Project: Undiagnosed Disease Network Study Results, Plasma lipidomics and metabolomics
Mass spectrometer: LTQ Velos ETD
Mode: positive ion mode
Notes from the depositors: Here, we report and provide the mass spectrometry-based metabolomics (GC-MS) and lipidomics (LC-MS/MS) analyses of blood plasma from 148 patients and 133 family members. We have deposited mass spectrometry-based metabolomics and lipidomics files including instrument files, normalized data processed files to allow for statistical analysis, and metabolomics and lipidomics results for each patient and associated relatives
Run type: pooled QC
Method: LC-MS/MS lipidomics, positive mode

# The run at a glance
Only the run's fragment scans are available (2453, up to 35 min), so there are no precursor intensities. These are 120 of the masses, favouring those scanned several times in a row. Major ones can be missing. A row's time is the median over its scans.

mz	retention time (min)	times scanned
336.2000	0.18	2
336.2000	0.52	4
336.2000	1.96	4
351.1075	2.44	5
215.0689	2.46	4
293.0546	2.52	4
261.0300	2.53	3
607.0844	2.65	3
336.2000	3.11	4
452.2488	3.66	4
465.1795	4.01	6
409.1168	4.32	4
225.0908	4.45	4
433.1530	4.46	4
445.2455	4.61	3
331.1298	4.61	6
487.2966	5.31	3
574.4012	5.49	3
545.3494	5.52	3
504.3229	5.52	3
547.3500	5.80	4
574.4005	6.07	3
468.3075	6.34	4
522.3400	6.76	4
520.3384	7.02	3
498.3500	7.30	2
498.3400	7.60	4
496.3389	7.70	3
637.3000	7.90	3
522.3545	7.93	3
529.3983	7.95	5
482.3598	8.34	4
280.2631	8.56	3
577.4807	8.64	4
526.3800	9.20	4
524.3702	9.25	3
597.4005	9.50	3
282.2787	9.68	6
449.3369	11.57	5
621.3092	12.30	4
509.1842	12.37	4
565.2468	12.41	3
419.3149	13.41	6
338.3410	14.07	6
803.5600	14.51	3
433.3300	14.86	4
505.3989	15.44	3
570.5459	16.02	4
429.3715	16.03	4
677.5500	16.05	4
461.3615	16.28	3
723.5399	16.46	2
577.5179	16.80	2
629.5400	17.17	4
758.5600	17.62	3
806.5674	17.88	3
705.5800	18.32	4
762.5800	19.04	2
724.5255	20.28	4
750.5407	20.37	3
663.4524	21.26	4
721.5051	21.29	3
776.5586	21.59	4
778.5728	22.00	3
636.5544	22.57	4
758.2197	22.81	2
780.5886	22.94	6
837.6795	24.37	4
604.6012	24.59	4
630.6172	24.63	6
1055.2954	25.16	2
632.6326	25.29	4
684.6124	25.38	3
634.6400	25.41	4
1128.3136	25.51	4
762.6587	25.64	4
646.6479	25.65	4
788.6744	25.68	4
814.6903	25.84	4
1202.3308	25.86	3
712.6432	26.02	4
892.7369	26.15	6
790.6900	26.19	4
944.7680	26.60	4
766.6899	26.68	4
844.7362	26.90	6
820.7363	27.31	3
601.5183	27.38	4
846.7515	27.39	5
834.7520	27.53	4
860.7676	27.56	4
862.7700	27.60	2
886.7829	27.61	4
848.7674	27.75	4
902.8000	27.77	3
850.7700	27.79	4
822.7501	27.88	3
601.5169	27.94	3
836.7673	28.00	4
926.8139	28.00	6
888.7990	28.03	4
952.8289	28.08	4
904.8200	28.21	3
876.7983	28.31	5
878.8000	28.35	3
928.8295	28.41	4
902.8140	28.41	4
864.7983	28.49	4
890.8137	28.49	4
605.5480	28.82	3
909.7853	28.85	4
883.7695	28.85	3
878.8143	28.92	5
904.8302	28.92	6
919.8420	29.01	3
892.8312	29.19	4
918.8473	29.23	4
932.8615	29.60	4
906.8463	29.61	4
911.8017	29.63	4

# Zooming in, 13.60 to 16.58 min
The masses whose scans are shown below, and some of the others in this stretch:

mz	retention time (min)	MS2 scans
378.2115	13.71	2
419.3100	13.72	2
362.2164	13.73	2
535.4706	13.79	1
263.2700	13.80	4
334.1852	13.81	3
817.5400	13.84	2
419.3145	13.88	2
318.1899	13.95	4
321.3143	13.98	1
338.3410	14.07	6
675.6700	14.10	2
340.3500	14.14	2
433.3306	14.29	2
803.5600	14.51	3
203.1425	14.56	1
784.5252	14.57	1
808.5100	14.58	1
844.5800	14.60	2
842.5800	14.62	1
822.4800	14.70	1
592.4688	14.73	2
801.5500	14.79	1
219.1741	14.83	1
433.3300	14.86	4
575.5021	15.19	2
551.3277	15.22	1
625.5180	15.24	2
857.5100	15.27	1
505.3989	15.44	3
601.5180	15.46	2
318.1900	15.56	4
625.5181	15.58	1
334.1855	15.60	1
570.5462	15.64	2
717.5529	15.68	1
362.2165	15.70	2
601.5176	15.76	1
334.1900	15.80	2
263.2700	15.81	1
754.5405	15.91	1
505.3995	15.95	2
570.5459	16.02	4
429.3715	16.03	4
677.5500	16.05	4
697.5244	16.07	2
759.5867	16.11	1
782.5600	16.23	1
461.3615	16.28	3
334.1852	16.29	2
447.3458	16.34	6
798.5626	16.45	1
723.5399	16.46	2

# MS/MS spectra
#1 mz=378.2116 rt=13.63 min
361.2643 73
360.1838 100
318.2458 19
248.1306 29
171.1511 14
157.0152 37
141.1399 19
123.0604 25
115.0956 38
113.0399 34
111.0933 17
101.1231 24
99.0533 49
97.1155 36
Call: Best ion formula, uncertain: C17H32NO8+. A better scan would help confirm this.

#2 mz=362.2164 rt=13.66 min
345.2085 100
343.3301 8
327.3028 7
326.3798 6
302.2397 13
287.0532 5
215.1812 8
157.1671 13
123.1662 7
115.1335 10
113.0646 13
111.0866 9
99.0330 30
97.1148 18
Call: Composition C17H32NO7+; not identified further. A better scan would help confirm this.

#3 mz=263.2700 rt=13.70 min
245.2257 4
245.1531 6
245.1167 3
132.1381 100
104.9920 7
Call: Best ion formula, uncertain: C14H35N2O2+. (p = 0.74)

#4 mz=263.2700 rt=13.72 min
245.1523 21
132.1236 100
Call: Best ion formula, uncertain: C14H35N2O2+. A better scan would help confirm this. Some main peaks are unassigned, so the spectrum may be mixed.

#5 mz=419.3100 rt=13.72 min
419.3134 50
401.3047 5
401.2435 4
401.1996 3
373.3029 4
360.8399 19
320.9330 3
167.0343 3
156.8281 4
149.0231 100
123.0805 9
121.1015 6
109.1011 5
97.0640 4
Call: Low-mass fragments fit 123.0805 C8H11O+, 121.1015 C9H13+, 109.1011 C8H13+.

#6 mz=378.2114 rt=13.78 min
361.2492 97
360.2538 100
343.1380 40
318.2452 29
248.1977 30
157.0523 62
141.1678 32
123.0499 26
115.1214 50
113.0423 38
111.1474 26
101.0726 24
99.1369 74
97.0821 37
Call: Best ion formula, uncertain: C17H32NO8+. A better scan would help confirm this.

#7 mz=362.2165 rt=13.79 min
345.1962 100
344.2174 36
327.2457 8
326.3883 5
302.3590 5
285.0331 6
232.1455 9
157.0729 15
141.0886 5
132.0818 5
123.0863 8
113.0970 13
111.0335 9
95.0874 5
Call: Composition C17H32NO7+; not identified further. A better scan would help confirm this.

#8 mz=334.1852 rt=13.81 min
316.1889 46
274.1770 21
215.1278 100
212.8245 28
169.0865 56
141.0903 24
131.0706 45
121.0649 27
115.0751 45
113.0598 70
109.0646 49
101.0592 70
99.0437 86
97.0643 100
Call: Formula candidates: C15H28NO7+, score 0.72. If C15H28NO7+: assigned product ions: 215.1278 C11H19O4+, 97.0643 C6H9O+.

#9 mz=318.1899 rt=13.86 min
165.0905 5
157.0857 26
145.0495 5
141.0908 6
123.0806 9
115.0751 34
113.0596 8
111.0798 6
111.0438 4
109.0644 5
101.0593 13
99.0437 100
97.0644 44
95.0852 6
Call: Fragment formulas: 99.0437 C5H7O2+, 97.0644 C6H9O+. C15H28NO6+; most likely C15H24O6 as [M+NH4]+. No structure assigned. (p = 0.87).
Ranked candidates for C15H24O6 [M+NH4]+:
  CC=COC1C(C2COC(C)(C)O2)OC2OC(C)(C)OC21, p=11%
  none of these, p=89%

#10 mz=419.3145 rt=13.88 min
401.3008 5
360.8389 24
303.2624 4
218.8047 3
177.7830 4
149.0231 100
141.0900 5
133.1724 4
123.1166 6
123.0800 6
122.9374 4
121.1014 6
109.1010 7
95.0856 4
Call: Assigned product ions: 149.0231 C8H5O3+, 109.1010 C8H13+. C26H43O4+; most likely C26H42O4 as [M+H]+. No structure assigned. (p = 0.84) Likely class: Benzene and substituted derivatives.

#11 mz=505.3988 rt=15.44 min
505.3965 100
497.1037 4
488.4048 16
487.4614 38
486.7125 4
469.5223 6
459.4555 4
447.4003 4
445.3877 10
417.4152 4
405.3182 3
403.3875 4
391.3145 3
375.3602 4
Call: Best ion formula, uncertain: C30H53N2O4+. A better scan would help confirm this.

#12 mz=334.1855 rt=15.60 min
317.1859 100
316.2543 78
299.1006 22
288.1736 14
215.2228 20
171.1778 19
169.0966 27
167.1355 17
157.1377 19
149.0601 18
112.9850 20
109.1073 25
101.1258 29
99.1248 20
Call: Best ion formula, uncertain: C15H28NO7+. A better scan would help confirm this.

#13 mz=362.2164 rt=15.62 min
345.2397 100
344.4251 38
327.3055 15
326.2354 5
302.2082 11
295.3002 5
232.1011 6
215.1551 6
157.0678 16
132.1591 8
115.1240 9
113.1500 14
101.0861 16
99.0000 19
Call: Composition C17H32NO7+; not identified further. A better scan would help confirm this.

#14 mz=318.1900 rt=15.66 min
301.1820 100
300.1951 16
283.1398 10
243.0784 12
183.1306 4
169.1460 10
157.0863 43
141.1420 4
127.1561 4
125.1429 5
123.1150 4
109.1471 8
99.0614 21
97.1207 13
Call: Composition C15H28NO6+; not identified further. A better scan would help confirm this. Some main peaks are unassigned, so the spectrum may be mixed.

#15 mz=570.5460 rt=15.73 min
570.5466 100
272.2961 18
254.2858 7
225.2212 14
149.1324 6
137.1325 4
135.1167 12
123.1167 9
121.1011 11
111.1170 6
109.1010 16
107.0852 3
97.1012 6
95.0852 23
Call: Low-mass fragments fit 135.1167 C10H15+, 123.1167 C9H15+, 121.1011 C9H13+, 109.1010 C8H13+, 95.0852 C7H11+.

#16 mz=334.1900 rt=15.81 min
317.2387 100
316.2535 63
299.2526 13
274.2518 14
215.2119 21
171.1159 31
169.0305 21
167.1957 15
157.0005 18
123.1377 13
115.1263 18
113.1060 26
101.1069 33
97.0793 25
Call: Low-mass fragments fit 171.1159 C13H15+, 101.1069 C5H13N2+.

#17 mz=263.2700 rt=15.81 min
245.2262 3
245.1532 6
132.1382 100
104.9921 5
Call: Best ion formula, uncertain: C14H35N2O2+. (p = 0.74)

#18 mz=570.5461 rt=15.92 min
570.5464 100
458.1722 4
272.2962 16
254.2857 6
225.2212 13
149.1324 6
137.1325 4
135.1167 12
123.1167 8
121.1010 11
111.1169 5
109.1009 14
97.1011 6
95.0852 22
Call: Low-mass fragments fit 135.1167 C10H15+, 123.1167 C9H15+, 121.1010 C9H13+, 109.1009 C8H13+, 95.0852 C7H11+.

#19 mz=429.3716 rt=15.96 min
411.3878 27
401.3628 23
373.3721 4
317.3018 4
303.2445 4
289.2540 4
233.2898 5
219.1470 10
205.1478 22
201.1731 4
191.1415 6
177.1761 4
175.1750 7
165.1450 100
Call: Composition C29H49O2+; not identified further. A better scan would help confirm this. Some main peaks are unassigned, so the spectrum may be mixed.

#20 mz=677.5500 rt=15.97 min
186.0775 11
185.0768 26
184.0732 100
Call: Reads as inorganic or metal-containing ion. A better scan would help confirm this. (p = 0.78)

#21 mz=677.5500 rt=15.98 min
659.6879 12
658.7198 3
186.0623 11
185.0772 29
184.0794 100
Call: Reads as inorganic or metal-containing ion. A better scan would help confirm this. (p = 0.78)

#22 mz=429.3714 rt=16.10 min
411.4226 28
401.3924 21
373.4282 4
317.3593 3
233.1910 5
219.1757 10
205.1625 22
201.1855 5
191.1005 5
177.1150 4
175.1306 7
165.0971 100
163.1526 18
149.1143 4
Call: Composition C29H49O2+; not identified further. A better scan would help confirm this. Some main peaks are unassigned, so the spectrum may be mixed.

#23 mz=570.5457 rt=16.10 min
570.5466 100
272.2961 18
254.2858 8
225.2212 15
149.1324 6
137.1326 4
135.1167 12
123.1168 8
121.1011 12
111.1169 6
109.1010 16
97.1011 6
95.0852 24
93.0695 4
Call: Low-mass fragments fit 135.1167 C10H15+, 123.1168 C9H15+, 121.1011 C9H13+, 109.1010 C8H13+, 95.0852 C7H11+.

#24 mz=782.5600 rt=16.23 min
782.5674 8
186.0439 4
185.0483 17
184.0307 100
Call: Best ion formula, uncertain: C44H79NO8P+. The selected precursor is its M+2 isotope peak. (p = 0.50)

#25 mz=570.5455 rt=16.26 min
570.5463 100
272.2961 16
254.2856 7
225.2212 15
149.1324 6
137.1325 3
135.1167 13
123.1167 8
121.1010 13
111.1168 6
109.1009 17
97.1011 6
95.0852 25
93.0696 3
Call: Low-mass fragments fit 135.1167 C10H15+, 123.1167 C9H15+, 121.1010 C9H13+, 109.1009 C8H13+, 95.0852 C7H11+.

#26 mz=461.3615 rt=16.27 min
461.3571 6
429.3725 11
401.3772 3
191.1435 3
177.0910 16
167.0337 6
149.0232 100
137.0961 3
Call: Fragment formulas: 177.0910 C11H13O2+, 167.0337 C8H7O4+, 149.0232 C8H5O3+. Best ion formula, uncertain: C29H49O4+. (p = 0.87). Likely class: Benzene and substituted derivatives.
Ranked candidates for C29H48O4 [M+H]+:
  2-henicosoxycarbonylbenzoic acid, CCCCCCCCCCCCCCCCCCCCCOC(=O)c1ccccc1C(=O)O, p=22%
  1-O-decyl 2-O-undecyl benzene-1,2-dicarboxylate, CCCCCCCCCCCOC(=O)c1ccccc1C(=O)OCCCCCCCCCC, p=11%
  2-O-heptan-2-yl 1-O-tetradecyl benzene-1,2-dicarboxylate, CCCCCCCCCCCCCCOC(=O)c1ccccc1C(=O)OC(C)CCCCC, p=4%
  1-O-octyl 2-O-tridecyl benzene-1,2-dicarboxylate, CCCCCCCCCCCCCOC(=O)c1ccccc1C(=O)OCCCCCCCC, p=4%
  none of these, p=59%

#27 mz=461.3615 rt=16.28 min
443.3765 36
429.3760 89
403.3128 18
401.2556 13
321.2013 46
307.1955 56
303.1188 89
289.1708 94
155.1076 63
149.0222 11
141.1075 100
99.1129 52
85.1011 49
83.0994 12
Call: Composition C29H49O4+; not identified further. A better scan would help confirm this. Some main peaks are unassigned, so the spectrum may be mixed.

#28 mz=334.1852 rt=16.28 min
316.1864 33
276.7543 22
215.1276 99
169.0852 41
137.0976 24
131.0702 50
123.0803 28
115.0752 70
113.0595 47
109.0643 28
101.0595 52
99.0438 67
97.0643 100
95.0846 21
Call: Best ion formula, uncertain: C15H28NO7+. This spectrum alone may not be enough to confirm it. (p = 0.81)

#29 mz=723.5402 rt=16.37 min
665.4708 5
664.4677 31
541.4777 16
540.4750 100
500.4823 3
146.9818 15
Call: Mass differences fit C3H9N to 664.4677. Assigned product ions: 664.4677 C36H68NNaO6P+, 146.9818 C2H5NaO4P+. Tentatively the lipid SM 34:2;O2 (C39H77N2O6P, [M+Na]+). (p = 0.53)

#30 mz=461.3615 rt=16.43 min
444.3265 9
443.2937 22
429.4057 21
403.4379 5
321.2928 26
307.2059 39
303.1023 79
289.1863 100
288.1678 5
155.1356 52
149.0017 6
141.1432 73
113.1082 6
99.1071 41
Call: Best ion formula, uncertain: C29H49O4+. A better scan would help confirm this. Some main peaks are unassigned, so the spectrum may be mixed.

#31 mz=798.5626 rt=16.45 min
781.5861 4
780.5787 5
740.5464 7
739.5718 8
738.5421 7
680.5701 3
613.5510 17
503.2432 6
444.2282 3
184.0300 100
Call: Tentatively the lipid PS O-38:4 (C44H80NO9P, [M+H]+). (p = 0.52)

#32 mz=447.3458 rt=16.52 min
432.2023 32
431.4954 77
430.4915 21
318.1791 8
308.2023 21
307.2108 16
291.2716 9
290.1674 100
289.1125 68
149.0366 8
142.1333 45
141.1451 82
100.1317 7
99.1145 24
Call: Best ion formula, uncertain: C28H47O4+. A better scan would help confirm this. Some main peaks are unassigned, so the spectrum may be mixed.

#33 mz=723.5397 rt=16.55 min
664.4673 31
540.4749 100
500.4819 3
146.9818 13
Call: Mass differences fit C3H9N to 664.4673. Assigned ions: 664.4673 C36H68NNaO6P+, 146.9818 C2H5NaO4P+. Tentatively the lipid SM 34:2;O2 (C39H77N2O6P, [M+Na]+). (p = 0.54)

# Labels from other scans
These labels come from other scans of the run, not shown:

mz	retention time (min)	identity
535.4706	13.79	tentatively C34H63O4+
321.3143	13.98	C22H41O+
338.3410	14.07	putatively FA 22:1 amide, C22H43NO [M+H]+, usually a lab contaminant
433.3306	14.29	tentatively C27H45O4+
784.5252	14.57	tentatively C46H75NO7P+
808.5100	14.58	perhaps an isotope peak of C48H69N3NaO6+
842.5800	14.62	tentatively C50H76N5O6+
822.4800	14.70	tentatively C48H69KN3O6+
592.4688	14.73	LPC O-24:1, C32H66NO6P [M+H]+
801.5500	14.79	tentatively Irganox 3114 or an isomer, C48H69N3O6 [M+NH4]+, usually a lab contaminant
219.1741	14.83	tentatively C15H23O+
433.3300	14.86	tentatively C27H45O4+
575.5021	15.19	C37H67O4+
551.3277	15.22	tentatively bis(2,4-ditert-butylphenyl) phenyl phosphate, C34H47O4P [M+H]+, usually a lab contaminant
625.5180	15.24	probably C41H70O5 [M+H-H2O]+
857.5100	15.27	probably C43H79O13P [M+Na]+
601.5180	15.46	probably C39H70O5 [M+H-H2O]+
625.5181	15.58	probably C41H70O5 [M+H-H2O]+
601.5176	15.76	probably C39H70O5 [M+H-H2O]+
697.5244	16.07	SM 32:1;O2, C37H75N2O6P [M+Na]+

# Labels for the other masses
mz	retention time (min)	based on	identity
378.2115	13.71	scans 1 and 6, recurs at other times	tentatively C17H32NO8+ (perhaps background, or a peak's tail)
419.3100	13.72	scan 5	unknown
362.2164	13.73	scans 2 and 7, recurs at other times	probably C17H32NO7+ (perhaps background, or a peak's tail)
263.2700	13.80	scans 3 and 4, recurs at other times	tentatively C14H35N2O2+ (perhaps background, or a peak's tail)
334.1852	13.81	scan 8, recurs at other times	unknown (perhaps background, or a peak's tail)
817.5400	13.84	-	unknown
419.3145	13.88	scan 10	probably C26H42O4 [M+H]+
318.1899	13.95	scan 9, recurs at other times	probably C15H24O6 [M+NH4]+ (perhaps background, or a peak's tail)
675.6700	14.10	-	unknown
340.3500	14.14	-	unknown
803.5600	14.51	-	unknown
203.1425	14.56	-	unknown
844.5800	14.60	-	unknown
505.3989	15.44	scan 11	tentatively C30H53N2O4+
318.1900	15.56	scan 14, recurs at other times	probably C15H28NO6+ (the spectrum may be mixed) (perhaps background, or a peak's tail)
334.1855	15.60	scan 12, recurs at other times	tentatively C15H28NO7+ (perhaps background, or a peak's tail)
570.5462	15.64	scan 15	unknown
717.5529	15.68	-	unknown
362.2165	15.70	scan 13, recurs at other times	probably C17H32NO7+ (perhaps background, or a peak's tail)
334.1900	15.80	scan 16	unknown
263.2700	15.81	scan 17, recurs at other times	tentatively C14H35N2O2+ (perhaps background, or a peak's tail)
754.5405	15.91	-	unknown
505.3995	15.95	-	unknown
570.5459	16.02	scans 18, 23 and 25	unknown
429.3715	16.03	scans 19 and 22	probably C29H49O2+ (the spectrum may be mixed)
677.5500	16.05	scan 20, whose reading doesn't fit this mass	unknown
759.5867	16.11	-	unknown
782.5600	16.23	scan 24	perhaps an isotope peak of C44H79NO8P+
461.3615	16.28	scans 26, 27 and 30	tentatively C29H49O4+
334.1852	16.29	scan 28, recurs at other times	tentatively C15H28NO7+ (perhaps background, or a peak's tail)
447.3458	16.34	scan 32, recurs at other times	tentatively C28H47O4+ (the spectrum may be mixed) (perhaps background, or a peak's tail)
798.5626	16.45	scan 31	tentatively PS O-38:4, C44H80NO9P [M+H]+
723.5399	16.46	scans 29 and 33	tentatively SM 34:2;O2, C39H77N2O6P [M+Na]+